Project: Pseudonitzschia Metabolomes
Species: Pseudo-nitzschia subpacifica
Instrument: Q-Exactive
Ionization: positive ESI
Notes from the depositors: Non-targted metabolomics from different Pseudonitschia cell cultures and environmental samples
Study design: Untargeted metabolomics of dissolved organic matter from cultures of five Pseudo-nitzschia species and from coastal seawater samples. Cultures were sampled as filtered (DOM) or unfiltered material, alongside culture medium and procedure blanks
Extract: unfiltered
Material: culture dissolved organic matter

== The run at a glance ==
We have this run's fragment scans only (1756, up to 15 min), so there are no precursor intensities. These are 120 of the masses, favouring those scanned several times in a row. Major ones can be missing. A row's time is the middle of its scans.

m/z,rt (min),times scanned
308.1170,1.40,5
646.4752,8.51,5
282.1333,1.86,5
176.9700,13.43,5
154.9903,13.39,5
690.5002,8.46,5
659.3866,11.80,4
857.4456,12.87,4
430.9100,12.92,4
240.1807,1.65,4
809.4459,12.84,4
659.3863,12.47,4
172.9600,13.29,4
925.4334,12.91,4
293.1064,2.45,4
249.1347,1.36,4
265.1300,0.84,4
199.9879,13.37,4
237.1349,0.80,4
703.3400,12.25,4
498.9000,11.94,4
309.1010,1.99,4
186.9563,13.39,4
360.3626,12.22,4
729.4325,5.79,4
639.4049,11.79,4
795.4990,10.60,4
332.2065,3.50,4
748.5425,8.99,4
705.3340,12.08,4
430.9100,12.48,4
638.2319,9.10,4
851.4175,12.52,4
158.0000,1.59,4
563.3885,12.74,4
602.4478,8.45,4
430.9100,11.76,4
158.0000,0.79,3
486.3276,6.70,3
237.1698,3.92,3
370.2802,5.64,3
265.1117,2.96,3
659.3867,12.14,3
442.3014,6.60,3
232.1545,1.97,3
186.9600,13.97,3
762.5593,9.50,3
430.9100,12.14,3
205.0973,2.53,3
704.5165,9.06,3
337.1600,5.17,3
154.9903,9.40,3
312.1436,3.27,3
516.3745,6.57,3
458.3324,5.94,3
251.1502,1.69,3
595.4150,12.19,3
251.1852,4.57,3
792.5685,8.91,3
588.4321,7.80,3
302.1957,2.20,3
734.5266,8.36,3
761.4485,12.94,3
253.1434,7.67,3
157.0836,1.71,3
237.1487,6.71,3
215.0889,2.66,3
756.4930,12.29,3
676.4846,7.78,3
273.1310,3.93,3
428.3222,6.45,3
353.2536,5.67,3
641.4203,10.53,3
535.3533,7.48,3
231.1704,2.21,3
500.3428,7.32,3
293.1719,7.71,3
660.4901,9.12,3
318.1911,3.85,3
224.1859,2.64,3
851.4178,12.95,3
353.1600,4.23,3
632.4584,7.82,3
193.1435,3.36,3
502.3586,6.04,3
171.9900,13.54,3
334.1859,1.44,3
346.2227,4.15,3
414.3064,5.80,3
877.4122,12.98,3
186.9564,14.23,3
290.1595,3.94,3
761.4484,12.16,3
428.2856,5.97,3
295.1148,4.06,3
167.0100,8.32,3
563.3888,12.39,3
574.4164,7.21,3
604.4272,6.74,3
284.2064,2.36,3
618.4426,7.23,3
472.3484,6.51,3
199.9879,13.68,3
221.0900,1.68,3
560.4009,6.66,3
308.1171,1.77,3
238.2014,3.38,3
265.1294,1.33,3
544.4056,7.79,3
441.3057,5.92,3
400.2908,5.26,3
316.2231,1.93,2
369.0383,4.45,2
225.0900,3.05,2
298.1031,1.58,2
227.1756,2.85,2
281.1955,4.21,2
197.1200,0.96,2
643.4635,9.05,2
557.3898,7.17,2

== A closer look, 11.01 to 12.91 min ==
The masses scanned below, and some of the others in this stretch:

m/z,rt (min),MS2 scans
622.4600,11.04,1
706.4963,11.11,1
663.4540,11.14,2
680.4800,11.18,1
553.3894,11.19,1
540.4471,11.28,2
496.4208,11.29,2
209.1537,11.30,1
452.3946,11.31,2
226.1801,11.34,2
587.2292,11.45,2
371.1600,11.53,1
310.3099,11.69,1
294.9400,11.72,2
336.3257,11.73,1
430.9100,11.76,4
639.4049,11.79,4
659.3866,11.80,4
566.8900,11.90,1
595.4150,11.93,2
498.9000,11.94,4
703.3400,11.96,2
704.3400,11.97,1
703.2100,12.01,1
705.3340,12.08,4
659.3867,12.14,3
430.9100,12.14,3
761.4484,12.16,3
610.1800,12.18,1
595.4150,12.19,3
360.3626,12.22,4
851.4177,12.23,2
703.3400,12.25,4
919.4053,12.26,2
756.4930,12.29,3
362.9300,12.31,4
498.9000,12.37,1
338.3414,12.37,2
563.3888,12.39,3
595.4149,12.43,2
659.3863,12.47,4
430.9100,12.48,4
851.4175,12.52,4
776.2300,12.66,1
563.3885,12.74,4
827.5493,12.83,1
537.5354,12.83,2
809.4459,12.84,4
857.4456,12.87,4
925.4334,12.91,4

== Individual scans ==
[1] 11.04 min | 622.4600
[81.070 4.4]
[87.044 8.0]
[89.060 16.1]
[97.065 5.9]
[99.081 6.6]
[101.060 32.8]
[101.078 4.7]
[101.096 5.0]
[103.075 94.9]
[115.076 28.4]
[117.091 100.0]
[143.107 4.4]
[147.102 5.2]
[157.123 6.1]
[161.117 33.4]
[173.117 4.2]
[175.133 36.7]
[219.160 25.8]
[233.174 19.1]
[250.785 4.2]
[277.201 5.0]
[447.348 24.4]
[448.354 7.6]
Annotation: Fragments with one fitting formula: 161.117 C8H17O3+, 147.102 C7H15O3+, 117.091 C6H13O2+, 115.076 C6H11O2+, 103.075 C5H11O2+, 101.096 C6H13O+, 101.060 C5H9O2+, 99.081 C6H11O+, 97.065 C6H9O+, 89.060 C4H9O2+, 87.044 C4H7O2+. Often a marker: 89.060 (polyethylene glycol unit); isomers are possible. Ranked ion formulas (unconfirmed): C36H65NO5P+, score 0.17. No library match.

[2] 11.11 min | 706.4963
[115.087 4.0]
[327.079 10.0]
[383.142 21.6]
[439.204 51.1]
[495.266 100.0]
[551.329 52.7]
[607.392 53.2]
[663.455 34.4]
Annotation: Ranked ion formulas (unconfirmed): C44H69NO4P+, score 0.14. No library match.

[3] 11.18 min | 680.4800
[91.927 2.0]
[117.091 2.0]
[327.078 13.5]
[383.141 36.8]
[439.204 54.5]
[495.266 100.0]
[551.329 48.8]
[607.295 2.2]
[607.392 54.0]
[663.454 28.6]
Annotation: [M+NH4]+ of C42H63O4P, probably Tris(2,4-di-tert-butylphenyl)phosphate, CC(C)(C)c1ccc(OP(=O)(Oc2ccc(C(C)(C)C)cc2C(C)(C)C)Oc2ccc(C(C)(C)C)cc2C(C)(C)C)c(C(C)(C)C)c1. Confidence 0.84. Likely class: Organic phosphoric acids and derivatives.
Peak formulas, by exact mass:
327.078 C18H16O4P+
383.141 C22H24O4P+
439.204 C26H32O4P+
495.266 C30H40O4P+
551.329 C34H48O4P+
607.392 C38H56O4P+ loss of C4H11N
663.454 C42H64O4P+ loss of NH3
Ranked candidates for C42H63O4P [M+NH4]+:
Tris(2,4-di-tert-butylphenyl)phosphate, CC(C)(C)c1ccc(OP(=O)(Oc2ccc(C(C)(C)C)cc2C(C)(C)C)Oc2ccc(C(C)(C)C)cc2C(C)(C)C)c(C(C)(C)C)c1 0.84
something else 0.16

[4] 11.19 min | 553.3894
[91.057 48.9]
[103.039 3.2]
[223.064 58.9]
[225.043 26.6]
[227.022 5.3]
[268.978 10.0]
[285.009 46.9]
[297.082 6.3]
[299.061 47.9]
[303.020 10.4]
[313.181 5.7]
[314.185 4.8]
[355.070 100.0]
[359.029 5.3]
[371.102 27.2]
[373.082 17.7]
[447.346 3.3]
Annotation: Reads as siloxane background ion. Confidence 0.95.

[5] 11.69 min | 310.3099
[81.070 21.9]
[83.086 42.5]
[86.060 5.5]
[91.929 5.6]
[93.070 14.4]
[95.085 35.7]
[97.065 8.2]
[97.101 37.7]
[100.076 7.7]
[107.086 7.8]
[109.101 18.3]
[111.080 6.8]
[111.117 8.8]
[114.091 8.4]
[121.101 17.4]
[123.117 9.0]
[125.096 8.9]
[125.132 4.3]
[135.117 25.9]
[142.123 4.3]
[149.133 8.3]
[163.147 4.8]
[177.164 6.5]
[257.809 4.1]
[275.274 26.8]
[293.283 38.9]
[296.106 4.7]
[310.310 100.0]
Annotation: Ion C20H40NO+, likely [M+H]+ of C20H39NO; structure open. Confidence 0.82.
Peak formulas, by exact mass:
81.070 C6H9+
83.086 C6H11+
86.060 C4H8NO+
93.070 C7H9+
95.085 C7H11+
97.065 C6H9O+
97.101 C7H13+
100.076 C5H10NO+
107.086 C8H11+
109.101 C8H13+
111.080 C7H11O+
111.117 C8H15+
114.091 C6H12NO+
121.101 C9H13+
123.117 C9H15+
125.096 C8H13O+
125.132 C9H17+
135.117 C10H15+
142.123 C8H16NO+
149.133 C11H17+
275.274 C20H35+ loss of H2O + NH3
293.283 C20H37O+ loss of NH3
310.310 C20H40NO+ (precursor)

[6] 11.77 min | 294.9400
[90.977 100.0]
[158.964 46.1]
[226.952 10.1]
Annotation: Reads as salt cluster ion. Confidence 0.80.

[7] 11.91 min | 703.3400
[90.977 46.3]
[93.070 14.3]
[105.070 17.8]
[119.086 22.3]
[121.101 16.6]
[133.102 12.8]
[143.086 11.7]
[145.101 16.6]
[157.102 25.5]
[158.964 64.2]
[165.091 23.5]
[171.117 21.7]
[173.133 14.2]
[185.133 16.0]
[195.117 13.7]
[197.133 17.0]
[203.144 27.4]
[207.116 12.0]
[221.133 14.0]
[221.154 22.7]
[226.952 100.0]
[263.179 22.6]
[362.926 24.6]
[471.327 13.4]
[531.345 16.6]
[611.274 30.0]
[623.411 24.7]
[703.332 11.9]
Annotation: Fragments with one fitting formula: 173.133 C13H17+, 171.117 C13H15+, 157.102 C12H13+, 145.101 C11H13+, 143.086 C11H11+, 133.102 C10H13+, 121.101 C9H13+, 119.086 C9H11+, 105.070 C8H9+, 93.070 C7H9+. No confident formula. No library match.

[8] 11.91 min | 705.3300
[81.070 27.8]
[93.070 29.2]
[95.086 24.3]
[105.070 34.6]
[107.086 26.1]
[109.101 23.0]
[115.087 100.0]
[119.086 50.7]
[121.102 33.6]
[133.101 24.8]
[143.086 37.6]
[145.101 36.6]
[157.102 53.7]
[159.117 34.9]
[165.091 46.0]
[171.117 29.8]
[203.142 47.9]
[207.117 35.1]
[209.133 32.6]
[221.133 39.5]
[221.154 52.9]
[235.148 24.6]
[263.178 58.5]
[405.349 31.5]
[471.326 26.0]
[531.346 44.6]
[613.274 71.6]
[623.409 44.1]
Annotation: Fragments with one fitting formula: 171.117 C13H15+, 159.117 C12H15+, 157.102 C12H13+, 145.101 C11H13+, 143.086 C11H11+, 133.101 C10H13+, 121.102 C9H13+, 119.086 C9H11+, 115.087 C5H11N2O+, 109.101 C8H13+, 107.086 C8H11+, 105.070 C8H9+, 95.086 C7H11+, 93.070 C7H9+, 81.070 C6H9+. No confident formula. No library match.

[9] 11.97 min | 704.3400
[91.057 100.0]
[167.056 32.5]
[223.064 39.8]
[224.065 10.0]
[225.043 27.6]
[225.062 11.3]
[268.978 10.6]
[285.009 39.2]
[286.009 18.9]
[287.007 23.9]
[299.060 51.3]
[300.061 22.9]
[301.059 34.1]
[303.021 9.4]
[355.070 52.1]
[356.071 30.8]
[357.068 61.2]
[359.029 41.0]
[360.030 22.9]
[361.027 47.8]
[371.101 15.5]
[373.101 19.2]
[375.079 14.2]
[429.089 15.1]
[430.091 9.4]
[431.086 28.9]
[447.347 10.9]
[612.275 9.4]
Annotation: No confident formula. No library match.

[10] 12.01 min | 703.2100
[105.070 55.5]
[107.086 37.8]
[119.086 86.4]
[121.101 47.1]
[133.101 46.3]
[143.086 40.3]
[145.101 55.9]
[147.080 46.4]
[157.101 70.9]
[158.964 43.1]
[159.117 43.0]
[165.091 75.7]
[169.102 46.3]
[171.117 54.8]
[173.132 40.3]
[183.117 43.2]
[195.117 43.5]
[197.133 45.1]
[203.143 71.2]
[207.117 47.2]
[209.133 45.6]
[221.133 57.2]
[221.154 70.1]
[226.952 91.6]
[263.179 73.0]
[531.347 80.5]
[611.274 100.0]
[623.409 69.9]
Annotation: Fragments with one fitting formula: 173.132 C13H17+, 171.117 C13H15+, 169.102 C13H13+, 159.117 C12H15+, 157.101 C12H13+, 147.080 C10H11O+, 145.101 C11H13+, 143.086 C11H11+, 133.101 C10H13+, 121.101 C9H13+, 119.086 C9H11+, 107.086 C8H11+, 105.070 C8H9+. No confident formula. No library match.

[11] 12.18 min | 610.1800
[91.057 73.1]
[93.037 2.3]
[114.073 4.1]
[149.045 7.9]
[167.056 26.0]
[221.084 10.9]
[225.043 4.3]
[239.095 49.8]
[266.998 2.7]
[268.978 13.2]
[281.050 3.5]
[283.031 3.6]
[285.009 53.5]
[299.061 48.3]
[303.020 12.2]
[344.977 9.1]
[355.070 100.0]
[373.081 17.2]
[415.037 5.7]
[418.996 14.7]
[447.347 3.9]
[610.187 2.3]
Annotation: Reads as siloxane background ion. Confidence 0.95.

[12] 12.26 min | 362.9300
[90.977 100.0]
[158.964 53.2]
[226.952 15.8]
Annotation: Reads as salt cluster ion. Confidence 0.97.

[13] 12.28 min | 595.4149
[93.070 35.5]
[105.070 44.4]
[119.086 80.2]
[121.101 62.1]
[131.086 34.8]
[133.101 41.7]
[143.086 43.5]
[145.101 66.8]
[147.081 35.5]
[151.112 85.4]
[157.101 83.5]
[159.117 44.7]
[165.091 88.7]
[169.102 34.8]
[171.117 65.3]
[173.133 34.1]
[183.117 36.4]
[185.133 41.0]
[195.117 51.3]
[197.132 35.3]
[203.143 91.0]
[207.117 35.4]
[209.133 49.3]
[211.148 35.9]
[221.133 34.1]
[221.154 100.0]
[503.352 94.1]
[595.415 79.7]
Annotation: Ranked ion formulas (unconfirmed): C41H55O3+, score 0.85. Top candidate: [M+H]+ of C41H54O3. If C41H55O3+: peaks explained: 503.352 C34H47O3+, 221.154 C14H21O2+, 221.133 C17H17+, 211.148 C16H19+, 209.133 C16H17+, 207.117 C16H15+, 203.143 C14H19O+, 197.132 C15H17+, 195.117 C15H15+, 185.133 C14H17+, 183.117 C14H15+, 173.133 C13H17+, 171.117 C13H15+, 169.102 C13H13+, 165.091 C10H13O2+, 159.117 C12H15+, 157.101 C12H13+, 151.112 C10H15O+, 147.081 C10H11O+, 145.101 C11H13+, 143.086 C11H11+, 133.101 C10H13+, 131.086 C10H11+, 121.101 C9H13+, 119.086 C9H11+, 105.070 C8H9+, 93.070 C7H9+. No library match. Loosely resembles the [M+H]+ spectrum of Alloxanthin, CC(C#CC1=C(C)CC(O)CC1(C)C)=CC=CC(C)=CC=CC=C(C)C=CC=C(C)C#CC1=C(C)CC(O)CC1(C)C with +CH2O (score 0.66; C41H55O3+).

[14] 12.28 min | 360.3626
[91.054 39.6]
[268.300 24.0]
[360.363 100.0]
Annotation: Cetalkonium, CCCCCCCCCCCCCCCC[N+](C)(C)Cc1ccccc1 or a close isomer (C25H46N, [M]+). Confidence 0.97. Likely class: Benzene and substituted derivatives.
Peak formulas, by exact mass:
91.054 C7H7+
268.300 C18H38N+ loss of C7H8
360.363 C25H46N+ (precursor)

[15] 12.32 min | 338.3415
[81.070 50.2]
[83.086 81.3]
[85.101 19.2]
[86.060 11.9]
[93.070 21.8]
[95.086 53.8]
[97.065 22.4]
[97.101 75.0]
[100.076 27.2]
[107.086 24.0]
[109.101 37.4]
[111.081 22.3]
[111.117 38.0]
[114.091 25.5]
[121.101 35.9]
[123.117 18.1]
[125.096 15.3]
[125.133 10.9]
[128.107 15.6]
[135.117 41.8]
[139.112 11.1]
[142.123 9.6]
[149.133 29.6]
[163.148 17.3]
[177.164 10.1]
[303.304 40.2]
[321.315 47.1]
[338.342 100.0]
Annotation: Ion C22H44NO+, likely [M+H]+ of C22H43NO; structure open. Confidence 0.98. Likely class: Fatty Acyls.
Peak formulas, by exact mass:
81.070 C6H9+
83.086 C6H11+
85.101 C6H13+
86.060 C4H8NO+
93.070 C7H9+
95.086 C7H11+
97.065 C6H9O+
97.101 C7H13+
100.076 C5H10NO+
107.086 C8H11+
109.101 C8H13+
111.081 C7H11O+
111.117 C8H15+
114.091 C6H12NO+
121.101 C9H13+
123.117 C9H15+
125.096 C8H13O+
125.133 C9H17+
128.107 C7H14NO+
135.117 C10H15+
139.112 C9H15O+
142.123 C8H16NO+
149.133 C11H17+
163.148 C12H19+
177.164 C13H21+
303.304 C22H39+ loss of H2O + NH3
321.315 C22H41O+ loss of NH3
338.342 C22H44NO+ (precursor)

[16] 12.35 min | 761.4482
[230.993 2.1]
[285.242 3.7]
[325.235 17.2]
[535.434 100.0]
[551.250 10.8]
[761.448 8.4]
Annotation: Probably SQDG 28:0, C37H70O12S, as [M+Na]+. Confidence 0.77.
Peak formulas, by exact mass:
325.235 C17H34NaO4+
535.434 C31H60NaO5+
551.250 C23H44NaO11S+
761.448 C37H70NaO12S+ (precursor)

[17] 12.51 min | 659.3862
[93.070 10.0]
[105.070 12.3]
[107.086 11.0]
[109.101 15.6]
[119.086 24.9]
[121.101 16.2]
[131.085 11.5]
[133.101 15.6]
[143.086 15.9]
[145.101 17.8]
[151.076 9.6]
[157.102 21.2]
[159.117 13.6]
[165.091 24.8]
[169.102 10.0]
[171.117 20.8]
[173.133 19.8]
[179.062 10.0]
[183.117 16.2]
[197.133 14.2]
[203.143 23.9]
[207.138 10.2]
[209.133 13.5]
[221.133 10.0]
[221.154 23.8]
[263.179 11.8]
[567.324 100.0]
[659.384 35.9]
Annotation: Fragments with one fitting formula: 173.133 C13H17+, 171.117 C13H15+, 169.102 C13H13+, 165.091 C10H13O2+, 159.117 C12H15+, 157.102 C12H13+, 151.076 C9H11O2+, 145.101 C11H13+, 143.086 C11H11+, 133.101 C10H13+, 131.085 C10H11+, 121.101 C9H13+, 119.086 C9H11+, 109.101 C8H13+, 107.086 C8H11+, 105.070 C8H9+, 93.070 C7H9+. Ranked ion formulas (unconfirmed): C41H56O5P+, score 0.24; C31H55N4O11+, score 0.16. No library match.

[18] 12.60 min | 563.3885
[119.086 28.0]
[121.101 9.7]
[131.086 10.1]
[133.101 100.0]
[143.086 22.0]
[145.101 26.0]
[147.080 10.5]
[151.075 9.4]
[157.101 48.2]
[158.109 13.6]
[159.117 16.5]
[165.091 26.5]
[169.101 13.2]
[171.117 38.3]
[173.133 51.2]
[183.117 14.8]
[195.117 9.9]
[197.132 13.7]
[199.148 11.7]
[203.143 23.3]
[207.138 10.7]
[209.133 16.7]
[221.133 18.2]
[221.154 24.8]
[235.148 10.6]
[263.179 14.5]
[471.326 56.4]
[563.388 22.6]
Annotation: Ion C40H51O2+, likely [M+H]+ of C40H50O2; structure open. Confidence 0.80. Likely class: Prenol lipids.
Peak formulas, by exact mass:
119.086 C9H11+
121.101 C9H13+
131.086 C10H11+
133.101 C10H13+
143.086 C11H11+
145.101 C11H13+
147.080 C10H11O+
151.075 C9H11O2+
157.101 C12H13+
158.109 C12H14+•
159.117 C12H15+
165.091 C10H13O2+
169.101 C13H13+
171.117 C13H15+
173.133 C13H17+
183.117 C14H15+
195.117 C15H15+
197.132 C15H17+
199.148 C15H19+
203.143 C14H19O+
207.138 C13H19O2+
209.133 C16H17+
221.133 C17H17+
221.154 C14H21O2+
235.148 C18H19+
263.179 C20H23+
471.326 C33H43O2+ loss of C7H8
563.388 C40H51O2+ (precursor)

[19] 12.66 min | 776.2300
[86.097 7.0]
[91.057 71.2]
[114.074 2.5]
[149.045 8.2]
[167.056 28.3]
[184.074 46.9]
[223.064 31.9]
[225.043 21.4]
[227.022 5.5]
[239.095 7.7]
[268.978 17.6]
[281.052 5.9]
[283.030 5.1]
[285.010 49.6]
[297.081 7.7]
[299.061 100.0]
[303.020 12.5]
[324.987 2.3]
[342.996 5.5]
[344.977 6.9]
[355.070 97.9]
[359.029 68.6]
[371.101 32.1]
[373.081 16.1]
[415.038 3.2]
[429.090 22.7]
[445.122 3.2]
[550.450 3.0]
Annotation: Reads as siloxane background ion. Confidence 0.95.

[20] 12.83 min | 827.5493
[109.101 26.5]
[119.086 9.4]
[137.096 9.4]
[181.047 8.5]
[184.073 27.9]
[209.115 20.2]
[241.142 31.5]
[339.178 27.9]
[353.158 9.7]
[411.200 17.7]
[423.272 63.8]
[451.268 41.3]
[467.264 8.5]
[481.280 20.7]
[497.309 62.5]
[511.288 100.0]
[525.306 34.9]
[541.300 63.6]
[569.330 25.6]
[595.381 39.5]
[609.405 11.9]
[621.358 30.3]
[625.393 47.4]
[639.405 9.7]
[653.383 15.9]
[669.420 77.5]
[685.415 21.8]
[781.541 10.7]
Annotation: Fragments with one fitting formula: 137.096 C9H13O+, 119.086 C9H11+, 109.101 C8H13+. No confident formula. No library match.

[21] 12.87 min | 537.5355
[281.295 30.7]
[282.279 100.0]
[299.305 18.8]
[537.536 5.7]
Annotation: Tentatively N-[2-(hexadecanoylamino)ethyl]hexadecanamide, CCCCCCCCCCCCCCCC(=O)NCCNC(=O)CCCCCCCCCCCCCCC or a related isomer (C34H68N2O2, [M+H]+). Confidence 0.51. Likely class: Fatty Acyls.
Peak formulas, by exact mass:
281.295 C18H37N2+
282.279 C18H36NO+
299.305 C18H39N2O+
537.536 C34H69N2O2+ (precursor)
Ranked candidates for C34H68N2O2 [M+H]+:
N-[2-(hexadecanoylamino)ethyl]hexadecanamide, CCCCCCCCCCCCCCCC(=O)NCCNC(=O)CCCCCCCCCCCCCCC 0.42
2-hexyl-N-[2-(2-hexyldecanoylamino)ethyl]decanamide, CCCCCCCCC(CCCCCC)C(=O)NCCNC(=O)C(CCCCCC)CCCCCCCC 0.04
something else 0.54

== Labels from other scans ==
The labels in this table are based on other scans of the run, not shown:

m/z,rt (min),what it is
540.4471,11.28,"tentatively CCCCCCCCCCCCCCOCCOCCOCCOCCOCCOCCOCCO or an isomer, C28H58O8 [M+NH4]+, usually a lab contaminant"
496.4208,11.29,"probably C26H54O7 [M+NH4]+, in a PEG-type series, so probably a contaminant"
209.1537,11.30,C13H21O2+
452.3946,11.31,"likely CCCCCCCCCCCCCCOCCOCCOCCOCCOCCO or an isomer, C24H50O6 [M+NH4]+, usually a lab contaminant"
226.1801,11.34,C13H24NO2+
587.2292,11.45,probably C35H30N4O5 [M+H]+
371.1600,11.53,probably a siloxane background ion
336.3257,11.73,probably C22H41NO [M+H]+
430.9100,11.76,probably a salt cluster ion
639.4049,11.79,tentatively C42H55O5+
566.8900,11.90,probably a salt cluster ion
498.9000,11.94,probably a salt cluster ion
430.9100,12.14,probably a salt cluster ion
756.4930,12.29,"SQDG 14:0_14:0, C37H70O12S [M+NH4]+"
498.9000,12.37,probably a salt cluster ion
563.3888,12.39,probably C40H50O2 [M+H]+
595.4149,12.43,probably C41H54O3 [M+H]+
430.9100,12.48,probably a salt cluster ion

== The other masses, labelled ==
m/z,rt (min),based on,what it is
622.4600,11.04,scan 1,no label
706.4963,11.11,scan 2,no label
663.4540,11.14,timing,"probably [M+H]+ of the molecule that gives 680.4800 (likely Tris(2,4-di-tert-butylphenyl)phosphate), usually a lab contaminant"
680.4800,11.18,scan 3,"likely Tris(2,4-di-tert-butylphenyl)phosphate, C42H63O4P [M+NH4]+, usually a lab contaminant"
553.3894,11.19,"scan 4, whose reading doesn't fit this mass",no label
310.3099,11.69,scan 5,probably C20H39NO [M+H]+
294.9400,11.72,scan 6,probably a salt cluster ion
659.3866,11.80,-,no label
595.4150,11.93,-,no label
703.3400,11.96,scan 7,no label
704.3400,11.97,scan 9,no label
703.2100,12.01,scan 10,no label
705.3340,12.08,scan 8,no label
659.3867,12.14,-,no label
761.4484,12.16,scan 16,"likely SQDG 28:0, C37H70O12S [M+Na]+"
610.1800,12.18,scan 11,probably a siloxane background ion
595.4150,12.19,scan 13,no label
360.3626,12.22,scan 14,"Cetalkonium or an isomer, C25H46N [M]+, usually a lab contaminant"
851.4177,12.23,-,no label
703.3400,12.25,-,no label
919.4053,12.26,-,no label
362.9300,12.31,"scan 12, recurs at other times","probably a salt cluster ion (perhaps background, or a peak's tail)"
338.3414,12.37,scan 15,probably C22H43NO [M+H]+
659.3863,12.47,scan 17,no label
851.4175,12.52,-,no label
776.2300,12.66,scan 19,probably a siloxane background ion
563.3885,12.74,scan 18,probably C40H50O2 [M+H]+
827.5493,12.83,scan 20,no label
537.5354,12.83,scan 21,"tentatively N-[2-(hexadecanoylamino)ethyl]hexadecanamide or an isomer, C34H68N2O2 [M+H]+, usually a lab contaminant"
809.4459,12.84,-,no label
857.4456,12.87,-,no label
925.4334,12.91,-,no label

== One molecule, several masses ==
- At 11.18 min, 2 masses probably come from one molecule, likely Tris(2,4-di-tert-butylphenyl)phosphate (C42H63O4P), usually a lab contaminant: 680.4800 [M+NH4]+ and 663.4540 [M+H]+.